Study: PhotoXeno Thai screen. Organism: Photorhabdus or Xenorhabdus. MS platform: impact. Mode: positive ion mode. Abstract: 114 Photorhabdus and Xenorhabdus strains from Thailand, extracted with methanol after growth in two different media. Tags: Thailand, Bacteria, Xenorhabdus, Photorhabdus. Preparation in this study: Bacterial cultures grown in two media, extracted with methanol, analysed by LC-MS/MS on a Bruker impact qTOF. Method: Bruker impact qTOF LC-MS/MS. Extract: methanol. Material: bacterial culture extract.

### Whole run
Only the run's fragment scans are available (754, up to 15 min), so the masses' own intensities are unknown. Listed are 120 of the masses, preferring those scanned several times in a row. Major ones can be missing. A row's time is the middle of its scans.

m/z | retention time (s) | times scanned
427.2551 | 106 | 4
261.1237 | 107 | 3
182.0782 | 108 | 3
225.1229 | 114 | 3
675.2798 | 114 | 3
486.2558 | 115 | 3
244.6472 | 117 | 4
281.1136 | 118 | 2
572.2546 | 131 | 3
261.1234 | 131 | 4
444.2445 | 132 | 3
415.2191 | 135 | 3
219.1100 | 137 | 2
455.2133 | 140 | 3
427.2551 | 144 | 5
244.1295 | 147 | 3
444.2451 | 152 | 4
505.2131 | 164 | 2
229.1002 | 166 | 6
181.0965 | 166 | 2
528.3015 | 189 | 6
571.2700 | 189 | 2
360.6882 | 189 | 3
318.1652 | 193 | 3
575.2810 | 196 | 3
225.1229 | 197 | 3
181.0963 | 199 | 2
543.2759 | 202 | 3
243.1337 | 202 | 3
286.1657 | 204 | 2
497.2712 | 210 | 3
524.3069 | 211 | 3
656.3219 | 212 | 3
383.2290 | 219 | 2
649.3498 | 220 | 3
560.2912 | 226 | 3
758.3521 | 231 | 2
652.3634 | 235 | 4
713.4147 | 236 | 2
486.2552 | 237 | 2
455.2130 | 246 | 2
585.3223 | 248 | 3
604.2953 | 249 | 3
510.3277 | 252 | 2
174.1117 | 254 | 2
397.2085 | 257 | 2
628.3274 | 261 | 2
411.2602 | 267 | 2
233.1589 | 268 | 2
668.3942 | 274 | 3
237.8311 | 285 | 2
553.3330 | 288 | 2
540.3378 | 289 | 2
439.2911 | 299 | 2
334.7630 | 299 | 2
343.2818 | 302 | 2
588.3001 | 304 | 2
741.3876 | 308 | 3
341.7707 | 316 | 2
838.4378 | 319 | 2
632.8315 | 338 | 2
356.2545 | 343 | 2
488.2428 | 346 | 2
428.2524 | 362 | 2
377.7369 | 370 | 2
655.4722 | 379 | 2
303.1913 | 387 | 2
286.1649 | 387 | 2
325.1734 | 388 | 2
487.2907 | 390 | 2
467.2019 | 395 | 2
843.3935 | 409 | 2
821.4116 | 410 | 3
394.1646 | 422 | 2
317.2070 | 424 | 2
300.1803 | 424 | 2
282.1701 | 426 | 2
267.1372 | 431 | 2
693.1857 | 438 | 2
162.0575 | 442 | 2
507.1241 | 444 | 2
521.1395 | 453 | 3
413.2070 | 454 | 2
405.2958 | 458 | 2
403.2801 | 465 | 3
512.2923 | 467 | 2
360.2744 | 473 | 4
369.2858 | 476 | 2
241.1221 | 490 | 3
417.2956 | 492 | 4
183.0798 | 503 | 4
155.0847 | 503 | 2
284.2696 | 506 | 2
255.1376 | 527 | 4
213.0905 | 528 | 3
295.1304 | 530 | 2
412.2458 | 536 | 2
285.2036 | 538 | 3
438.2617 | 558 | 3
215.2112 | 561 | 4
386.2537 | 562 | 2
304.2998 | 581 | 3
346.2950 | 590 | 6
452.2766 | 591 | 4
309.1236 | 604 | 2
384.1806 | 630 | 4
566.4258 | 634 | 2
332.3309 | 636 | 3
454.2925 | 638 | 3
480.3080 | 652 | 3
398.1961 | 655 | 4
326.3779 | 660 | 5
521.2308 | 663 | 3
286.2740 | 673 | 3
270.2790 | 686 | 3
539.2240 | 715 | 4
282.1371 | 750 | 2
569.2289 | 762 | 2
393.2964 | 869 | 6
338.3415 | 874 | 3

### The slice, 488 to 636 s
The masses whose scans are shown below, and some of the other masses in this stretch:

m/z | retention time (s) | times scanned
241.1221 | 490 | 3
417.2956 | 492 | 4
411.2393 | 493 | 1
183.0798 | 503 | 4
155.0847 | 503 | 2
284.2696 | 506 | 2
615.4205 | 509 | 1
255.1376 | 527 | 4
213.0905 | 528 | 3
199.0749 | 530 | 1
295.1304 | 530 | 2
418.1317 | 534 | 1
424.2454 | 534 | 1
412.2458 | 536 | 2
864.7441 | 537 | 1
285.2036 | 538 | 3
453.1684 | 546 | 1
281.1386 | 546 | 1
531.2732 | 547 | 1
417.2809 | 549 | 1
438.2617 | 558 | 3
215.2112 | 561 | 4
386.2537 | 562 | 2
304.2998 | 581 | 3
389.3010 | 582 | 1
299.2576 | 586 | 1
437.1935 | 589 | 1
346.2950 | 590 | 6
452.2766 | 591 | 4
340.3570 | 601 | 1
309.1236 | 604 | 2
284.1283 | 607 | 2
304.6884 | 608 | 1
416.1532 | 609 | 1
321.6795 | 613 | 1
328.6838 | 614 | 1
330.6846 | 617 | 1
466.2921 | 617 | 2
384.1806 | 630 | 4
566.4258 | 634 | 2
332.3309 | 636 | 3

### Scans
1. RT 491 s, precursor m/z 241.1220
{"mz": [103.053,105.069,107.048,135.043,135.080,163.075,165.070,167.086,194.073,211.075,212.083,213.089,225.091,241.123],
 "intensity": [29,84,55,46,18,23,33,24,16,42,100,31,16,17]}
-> Best ion formula, uncertain: C16H17O2+. Possibly formed in the source.
Peak formulas, by exact mass:
  m/z 241.123 C16H17O2+ (precursor)
  m/z 225.091 C15H13O2+ loss of CH4
  m/z 213.089 C14H13O2+ loss of C2H4
  m/z 211.075 C14H11O2+ loss of C2H6
  m/z 167.086 C13H11+ loss of C3H6O2
  m/z 165.070 C13H9+ loss of C3H8O2
  m/z 163.075 C10H11O2+ loss of C6H6
  m/z 135.080 C9H11O+ loss of C7H6O
  m/z 135.043 C8H7O2+ loss of C8H10
  m/z 107.048 C7H7O+ loss of C9H10O
  m/z 105.069 C8H9+ loss of C8H8O2
  m/z 103.053 C8H7+ loss of C8H10O2

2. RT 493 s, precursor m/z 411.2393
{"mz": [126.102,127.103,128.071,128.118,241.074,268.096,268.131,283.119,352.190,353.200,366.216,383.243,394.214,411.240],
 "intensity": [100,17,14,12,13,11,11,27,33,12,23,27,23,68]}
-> Precursor loses NH3 to 394.214, CO to 383.243, CH3NO to 366.216. Formula candidates: C20H35N4O3S+, score 0.45; C23H31N4O3+, score 0.17. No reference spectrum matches.

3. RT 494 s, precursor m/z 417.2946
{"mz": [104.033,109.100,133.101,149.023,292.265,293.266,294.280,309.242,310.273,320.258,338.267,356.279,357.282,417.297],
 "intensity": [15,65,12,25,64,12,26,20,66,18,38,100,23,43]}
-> Ion C21H41N2O6+, likely [M+H]+ of C21H40N2O6; structure open.
Peak formulas, by exact mass:
  m/z 417.297 C21H41N2O6+ (precursor)
  m/z 356.279 C20H38NO4+ loss of CH3NO2
  m/z 338.267 C20H36NO3+ loss of CH5NO3
  m/z 320.258 C20H34NO2+
  m/z 310.273 C19H36NO2+ loss of C2H5NO4
  m/z 309.242 C19H33O3+ loss of C2H8N2O3
  m/z 294.280 C19H36NO+ loss of C2H5NO5
  m/z 149.023 C8H5O3+
  m/z 133.101 C10H13+
  m/z 109.100 C8H13+
  m/z 104.033 C3H6NO3+

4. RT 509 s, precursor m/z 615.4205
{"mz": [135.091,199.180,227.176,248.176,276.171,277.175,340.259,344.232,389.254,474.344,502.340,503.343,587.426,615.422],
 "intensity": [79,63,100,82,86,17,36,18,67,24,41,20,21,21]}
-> [M+H]+ of C33H54N6O5; probably GameXPeptide F, CC(C)CC1NC(=O)C(Cc2ccc(N)cc2)NC(=O)C(CC(C)C)NC(=O)C(CC(C)C)NC(=O)C(CC(C)C)NC1=O or a near isomer. Class: Carboxylic acids and derivatives.
Peak formulas, by exact mass:
  m/z 615.422 C33H55N6O5+ (precursor)
  m/z 587.426 C32H55N6O4+ loss of CO
  m/z 389.254 C21H33N4O3+
  m/z 344.232 C20H30N3O2+
  m/z 248.176 C14H22N3O+
  m/z 199.180 C11H23N2O+
  m/z 135.091 C8H11N2+

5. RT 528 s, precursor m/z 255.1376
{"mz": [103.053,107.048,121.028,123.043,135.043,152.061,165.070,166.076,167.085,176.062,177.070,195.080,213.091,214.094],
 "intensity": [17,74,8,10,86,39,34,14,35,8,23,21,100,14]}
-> Likely calcium adduct ion: CaC14H24Na+.

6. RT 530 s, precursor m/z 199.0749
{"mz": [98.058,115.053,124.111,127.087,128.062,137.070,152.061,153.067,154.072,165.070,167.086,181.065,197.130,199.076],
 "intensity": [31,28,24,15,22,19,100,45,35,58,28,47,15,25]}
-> Best ion formula, uncertain: C13H11O2+. This scan alone may not settle the call.

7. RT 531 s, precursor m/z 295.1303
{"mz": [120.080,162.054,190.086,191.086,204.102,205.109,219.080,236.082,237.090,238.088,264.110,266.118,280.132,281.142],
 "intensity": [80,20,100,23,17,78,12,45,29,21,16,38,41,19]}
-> Ion C14H19N2O5+, likely [M+H]+ of C14H18N2O5; structure open. Class: Carboxylic acids and derivatives. This scan alone may not settle the call.
Peak formulas, by exact mass:
  m/z 204.102 C12H14NO2+ loss of C2H5NO3
  m/z 190.086 C11H12NO2+ loss of C3H7NO3
  m/z 162.054 C9H8NO2+ loss of C5H11NO3

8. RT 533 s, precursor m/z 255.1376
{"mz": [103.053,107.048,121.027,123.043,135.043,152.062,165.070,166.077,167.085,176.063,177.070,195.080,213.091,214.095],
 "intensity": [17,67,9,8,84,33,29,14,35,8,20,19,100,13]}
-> Likely calcium adduct ion: CaC14H24Na+.

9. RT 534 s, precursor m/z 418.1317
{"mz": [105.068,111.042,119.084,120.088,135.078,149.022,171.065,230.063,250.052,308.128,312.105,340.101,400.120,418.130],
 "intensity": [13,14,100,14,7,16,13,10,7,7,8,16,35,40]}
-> Precursor loses H2O to 400.120. Formula candidates: C21H25ClN3O2S+, score 0.26. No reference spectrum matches.

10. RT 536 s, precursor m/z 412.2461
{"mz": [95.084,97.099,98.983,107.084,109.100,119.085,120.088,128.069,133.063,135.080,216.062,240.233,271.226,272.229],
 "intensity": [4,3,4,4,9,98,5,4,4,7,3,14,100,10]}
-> Tentatively the lipid LPE 13:0 (C18H38NO7P, [M+H]+).
Peak formulas, by exact mass:
  m/z 271.226 C16H31O3+ loss of C2H8NO4P
  m/z 240.233 C15H30NO+ loss of C3H9O6P
  m/z 135.080 C9H11O+
  m/z 133.063 C9H9O+
  m/z 128.069 C6H10NO2+
  m/z 119.085 C9H11+
  m/z 109.100 C8H13+
  m/z 95.084 C7H11+

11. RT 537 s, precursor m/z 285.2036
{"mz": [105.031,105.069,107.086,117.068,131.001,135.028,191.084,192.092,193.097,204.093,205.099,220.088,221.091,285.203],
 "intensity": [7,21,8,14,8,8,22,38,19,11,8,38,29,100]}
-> Low-mass fragments fit 107.086 C8H11+. No confident formula. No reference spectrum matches.

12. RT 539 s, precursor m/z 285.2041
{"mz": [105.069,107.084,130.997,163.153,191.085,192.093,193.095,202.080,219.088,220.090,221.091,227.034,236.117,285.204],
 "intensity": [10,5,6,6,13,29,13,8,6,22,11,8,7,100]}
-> Low-mass fragments fit 163.153 C6H19N4O+. No confident formula. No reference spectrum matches.

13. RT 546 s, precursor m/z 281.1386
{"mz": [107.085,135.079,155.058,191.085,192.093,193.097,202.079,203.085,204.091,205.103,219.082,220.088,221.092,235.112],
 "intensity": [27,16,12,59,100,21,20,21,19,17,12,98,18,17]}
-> Precursor loses C6H10O4 to 135.079. No confident formula. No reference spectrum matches.

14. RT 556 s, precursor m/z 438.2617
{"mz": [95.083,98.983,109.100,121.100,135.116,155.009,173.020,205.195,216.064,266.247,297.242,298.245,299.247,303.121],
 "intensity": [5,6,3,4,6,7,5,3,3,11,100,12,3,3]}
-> Ion C20H41NO7P+, likely [M+H]+ of C20H40NO7P; structure open. Class: Glycerophospholipids.
Peak formulas, by exact mass:
  m/z 297.242 C18H33O3+ loss of C2H8NO4P
  m/z 266.247 C17H32NO+ loss of C3H9O6P
  m/z 155.009 C3H8O5P+
  m/z 135.116 C10H15+
  m/z 98.983 H4O4P+
  m/z 95.083 C7H11+

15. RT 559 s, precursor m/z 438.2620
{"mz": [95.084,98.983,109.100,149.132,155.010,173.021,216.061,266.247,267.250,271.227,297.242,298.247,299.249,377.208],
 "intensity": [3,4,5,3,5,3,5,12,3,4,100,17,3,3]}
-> Ion C20H41NO7P+, likely [M+H]+ of C20H40NO7P; structure open. Class: Glycerophospholipids.
Peak formulas, by exact mass:
  m/z 297.242 C18H33O3+ loss of C2H8NO4P
  m/z 266.247 C17H32NO+ loss of C3H9O6P
  m/z 216.061 C5H15NO6P+
  m/z 109.100 C8H13+
  m/z 98.983 H4O4P+

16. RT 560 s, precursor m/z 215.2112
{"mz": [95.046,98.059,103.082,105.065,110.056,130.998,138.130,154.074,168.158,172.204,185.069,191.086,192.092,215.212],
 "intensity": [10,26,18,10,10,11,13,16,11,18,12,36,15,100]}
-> Precursor loses HNCO to 172.204. Low-mass fragments fit 172.204 C11H26N+. No confident formula. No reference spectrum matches.

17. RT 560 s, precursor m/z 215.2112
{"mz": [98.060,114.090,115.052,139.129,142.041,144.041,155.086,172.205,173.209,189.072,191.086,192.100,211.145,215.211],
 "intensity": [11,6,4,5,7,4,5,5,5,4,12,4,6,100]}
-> Precursor loses HNCO to 172.205. Low-mass fragments fit 172.205 C11H26N+. No confident formula. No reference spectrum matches.

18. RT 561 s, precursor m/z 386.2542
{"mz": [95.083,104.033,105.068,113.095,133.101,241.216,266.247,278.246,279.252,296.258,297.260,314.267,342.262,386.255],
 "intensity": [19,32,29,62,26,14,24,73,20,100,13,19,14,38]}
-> Ion C20H36NO6+, likely [M+H]+ of C20H35NO6; structure open.
Peak formulas, by exact mass:
  m/z 342.262 C19H36NO4+ loss of CO2
  m/z 314.267 C18H36NO3+ loss of C2O3
  m/z 296.258 C18H34NO2+ loss of C2H2O4
  m/z 278.246 C18H32NO+ loss of C2H4O5
  m/z 266.247 C17H32NO+ loss of C3H4O5
  m/z 241.216 C15H29O2+ loss of C5H7NO4
  m/z 133.101 C10H13+
  m/z 113.095 C7H13O+
  m/z 105.068 C8H9+
  m/z 104.033 C3H6NO3+
  m/z 95.083 C7H11+

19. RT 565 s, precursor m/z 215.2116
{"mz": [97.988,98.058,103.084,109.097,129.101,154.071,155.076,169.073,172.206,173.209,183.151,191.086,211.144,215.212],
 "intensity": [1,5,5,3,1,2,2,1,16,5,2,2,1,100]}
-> Precursor loses HNCO to 172.206. Low-mass fragments fit 172.206 C11H26N+, 103.084 C4H11N2O+. Formula candidates: C12H27N2O+, score 0.13. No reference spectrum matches.

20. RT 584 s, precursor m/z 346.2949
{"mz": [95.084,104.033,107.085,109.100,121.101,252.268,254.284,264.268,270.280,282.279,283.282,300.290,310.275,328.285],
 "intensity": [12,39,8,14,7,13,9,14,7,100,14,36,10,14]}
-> Best ion formula, uncertain: C19H40NO4+. This scan alone may not settle the call.
Peak formulas, by exact mass:
  m/z 328.285 C19H38NO3+ loss of H2O
  m/z 310.275 C19H36NO2+ loss of 2 H2O
  m/z 300.290 C18H38NO2+ loss of CH2O2
  m/z 282.279 C18H36NO+ loss of CH2O2 + H2O
  m/z 270.280 C17H36NO+ loss of C2H4O3
  m/z 264.268 C18H34N+
  m/z 254.284 C17H36N+ loss of C2H4O4
  m/z 252.268 C17H34N+ loss of C2H6O4
  m/z 121.101 C9H13+
  m/z 109.100 C8H13+
  m/z 107.085 C8H11+
  m/z 104.033 C3H6NO3+
  m/z 95.084 C7H11+

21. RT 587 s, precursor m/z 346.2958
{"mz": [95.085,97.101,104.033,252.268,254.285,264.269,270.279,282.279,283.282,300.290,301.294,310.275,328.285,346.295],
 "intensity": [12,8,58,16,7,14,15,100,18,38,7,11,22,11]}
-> Best ion formula, uncertain: C19H40NO4+. This scan alone may not settle the call.
Peak formulas, by exact mass:
  m/z 346.295 C19H40NO4+ (precursor)
  m/z 328.285 C19H38NO3+ loss of H2O
  m/z 310.275 C19H36NO2+ loss of 2 H2O
  m/z 300.290 C18H38NO2+ loss of CH2O2
  m/z 282.279 C18H36NO+ loss of CH2O2 + H2O
  m/z 270.279 C17H36NO+ loss of C2H4O3
  m/z 264.269 C18H34N+
  m/z 254.285 C17H36N+ loss of C2H4O4
  m/z 252.268 C17H34N+ loss of C2H6O4
  m/z 104.033 C3H6NO3+
  m/z 97.101 C7H13+
  m/z 95.085 C7H11+

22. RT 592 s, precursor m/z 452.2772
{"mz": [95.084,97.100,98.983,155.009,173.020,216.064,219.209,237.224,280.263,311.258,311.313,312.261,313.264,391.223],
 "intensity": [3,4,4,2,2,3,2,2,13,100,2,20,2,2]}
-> Tentatively the lipid LPE 16:1 (C21H42NO7P, [M+H]+).
Peak formulas, by exact mass:
  m/z 311.258 C19H35O3+ loss of C2H8NO4P
  m/z 280.263 C18H34NO+ loss of C3H9O6P

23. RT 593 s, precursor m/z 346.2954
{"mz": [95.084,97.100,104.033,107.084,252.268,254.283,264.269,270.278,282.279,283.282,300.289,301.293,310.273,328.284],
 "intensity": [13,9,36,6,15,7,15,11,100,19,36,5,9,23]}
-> Precursor loses H2O to 328.284, CH2O2 to 300.289, CH2O2 + H2O to 282.279. Formula candidates: C19H40NO4+, score 0.84. The first would be C19H39NO4 as [M+H]+. Assuming C19H40NO4+: fragments: 328.284 C19H38NO3+, 310.273 C19H36NO2+, 300.289 C18H38NO2+, 282.279 C18H36NO+, 270.278 C17H36NO+, 264.269 C18H34N+, 254.283 C17H36N+, 252.268 C17H34N+, 107.084 C8H11+, 104.033 C3H6NO3+, 97.100 C7H13+, 95.084 C7H11+. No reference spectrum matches.

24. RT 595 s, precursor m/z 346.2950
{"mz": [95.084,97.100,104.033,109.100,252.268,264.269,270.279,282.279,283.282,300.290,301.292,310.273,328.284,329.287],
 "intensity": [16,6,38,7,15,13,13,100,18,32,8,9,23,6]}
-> Best ion formula, uncertain: C19H40NO4+. This scan alone may not settle the call.
Peak formulas, by exact mass:
  m/z 328.284 C19H38NO3+ loss of H2O
  m/z 310.273 C19H36NO2+ loss of 2 H2O
  m/z 300.290 C18H38NO2+ loss of CH2O2
  m/z 282.279 C18H36NO+ loss of CH2O2 + H2O
  m/z 270.279 C17H36NO+ loss of C2H4O3
  m/z 264.269 C18H34N+
  m/z 252.268 C17H34N+ loss of C2H6O4
  m/z 109.100 C8H13+
  m/z 104.033 C3H6NO3+
  m/z 97.100 C7H13+
  m/z 95.084 C7H11+

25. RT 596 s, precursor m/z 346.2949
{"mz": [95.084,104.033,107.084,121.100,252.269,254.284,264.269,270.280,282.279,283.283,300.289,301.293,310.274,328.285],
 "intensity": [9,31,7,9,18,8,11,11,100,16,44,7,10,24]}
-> Best ion formula, uncertain: C19H40NO4+. This scan alone may not settle the call.
Peak formulas, by exact mass:
  m/z 328.285 C19H38NO3+ loss of H2O
  m/z 310.274 C19H36NO2+ loss of 2 H2O
  m/z 300.289 C18H38NO2+ loss of CH2O2
  m/z 282.279 C18H36NO+ loss of CH2O2 + H2O
  m/z 270.280 C17H36NO+ loss of C2H4O3
  m/z 264.269 C18H34N+
  m/z 254.284 C17H36N+ loss of C2H4O4
  m/z 252.269 C17H34N+ loss of C2H6O4
  m/z 121.100 C9H13+
  m/z 107.084 C8H11+
  m/z 104.033 C3H6NO3+
  m/z 95.084 C7H11+

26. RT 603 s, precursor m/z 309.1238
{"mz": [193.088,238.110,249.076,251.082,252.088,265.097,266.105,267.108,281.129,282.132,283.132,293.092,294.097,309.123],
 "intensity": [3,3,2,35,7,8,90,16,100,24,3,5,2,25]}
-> Precursor loses CO to 281.129. Formula candidates: C18H17N2O3+, score 0.37. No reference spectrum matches.

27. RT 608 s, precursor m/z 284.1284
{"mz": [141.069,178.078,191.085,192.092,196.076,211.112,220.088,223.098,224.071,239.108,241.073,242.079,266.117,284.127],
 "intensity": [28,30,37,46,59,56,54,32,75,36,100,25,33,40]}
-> Likely calcium adduct ion: CaC11H25O4Na+.

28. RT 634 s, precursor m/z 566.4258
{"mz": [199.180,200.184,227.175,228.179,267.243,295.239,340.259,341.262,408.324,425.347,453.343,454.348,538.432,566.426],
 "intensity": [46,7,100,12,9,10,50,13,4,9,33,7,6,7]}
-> Ion C30H56N5O5+, likely [M+H]+ of C30H55N5O5; structure open. Class: Carboxylic acids and derivatives.
Ranked candidates for C30H55N5O5 [M+H]+:
  CC(C)CC1NC(=O)C(CC(C)C)NC(=O)C(CC(C)C)NC(=O)C(CC(C)C)NC(=O)C(CC(C)C)NC1=O, p=0.19
  Viscumamide, CCC(C)C1NC(=O)C(CC(C)C)NC(=O)C(C(C)CC)NC(=O)C(CC(C)C)NC(=O)C(CC(C)C)NC1=O, p=0.13
  Clavatustide C, CCC(C)C1NC(=O)C(CC(C)C)NC(=O)C(CC(C)C)NC(=O)C(CC(C)C)NC(=O)C(C(C)CC)NC1=O, p=0.07
  Cyclo-(L-Ile-Leu-Leu-Leu-Leu), CCC(C)C1NC(=O)C(CC(C)C)NC(=O)C(CC(C)C)NC(=O)C(CC(C)C)NC(=O)C(CC(C)C)NC1=O, p=0.07
  other, p=0.54
Peak formulas, by exact mass:
  m/z 566.426 C30H56N5O5+ (precursor)
  m/z 538.432 C29H56N5O4+ loss of CO
  m/z 408.324 C28H42NO+
  m/z 340.259 C18H34N3O3+
  m/z 267.243 C16H31N2O+
  m/z 227.175 C12H23N2O2+
  m/z 199.180 C11H23N2O+

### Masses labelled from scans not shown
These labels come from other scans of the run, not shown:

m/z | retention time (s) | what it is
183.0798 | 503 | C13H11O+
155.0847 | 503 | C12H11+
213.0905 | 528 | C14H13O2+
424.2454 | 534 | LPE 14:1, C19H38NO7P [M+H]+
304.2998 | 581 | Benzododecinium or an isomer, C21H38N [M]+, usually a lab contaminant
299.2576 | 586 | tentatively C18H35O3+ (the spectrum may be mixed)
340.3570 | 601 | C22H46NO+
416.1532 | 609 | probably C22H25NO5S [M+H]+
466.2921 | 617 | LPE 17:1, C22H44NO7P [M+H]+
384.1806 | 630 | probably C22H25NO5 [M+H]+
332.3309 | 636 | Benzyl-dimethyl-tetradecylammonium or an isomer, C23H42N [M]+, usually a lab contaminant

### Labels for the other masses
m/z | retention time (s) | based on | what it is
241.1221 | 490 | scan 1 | tentatively C16H17O2+
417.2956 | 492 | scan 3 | probably C21H40N2O6 [M+H]+
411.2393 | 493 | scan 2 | unassigned
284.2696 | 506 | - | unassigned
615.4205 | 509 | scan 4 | likely GameXPeptide F or an isomer, C33H54N6O5 [M+H]+
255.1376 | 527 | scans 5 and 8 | probably a calcium adduct ion
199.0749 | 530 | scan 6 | tentatively C13H11O2+
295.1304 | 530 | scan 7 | probably C14H18N2O5 [M+H]+
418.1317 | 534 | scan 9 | unassigned
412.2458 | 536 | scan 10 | tentatively LPE 13:0, C18H38NO7P [M+H]+
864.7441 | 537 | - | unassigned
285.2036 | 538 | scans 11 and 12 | unassigned
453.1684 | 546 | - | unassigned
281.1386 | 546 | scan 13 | unassigned
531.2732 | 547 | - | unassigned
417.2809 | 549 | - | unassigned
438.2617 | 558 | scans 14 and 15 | probably C20H40NO7P [M+H]+
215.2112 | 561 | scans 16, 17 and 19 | unassigned
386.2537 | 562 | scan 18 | probably C20H35NO6 [M+H]+
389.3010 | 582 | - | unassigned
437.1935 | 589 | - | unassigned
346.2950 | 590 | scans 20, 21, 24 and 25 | tentatively C19H40NO4+
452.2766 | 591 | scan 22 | tentatively LPE 16:1, C21H42NO7P [M+H]+
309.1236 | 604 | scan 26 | unassigned
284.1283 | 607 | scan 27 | probably a calcium adduct ion
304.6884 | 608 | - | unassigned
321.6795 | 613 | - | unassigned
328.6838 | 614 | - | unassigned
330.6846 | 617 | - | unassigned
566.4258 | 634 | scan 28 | probably C30H55N5O5 [M+H]+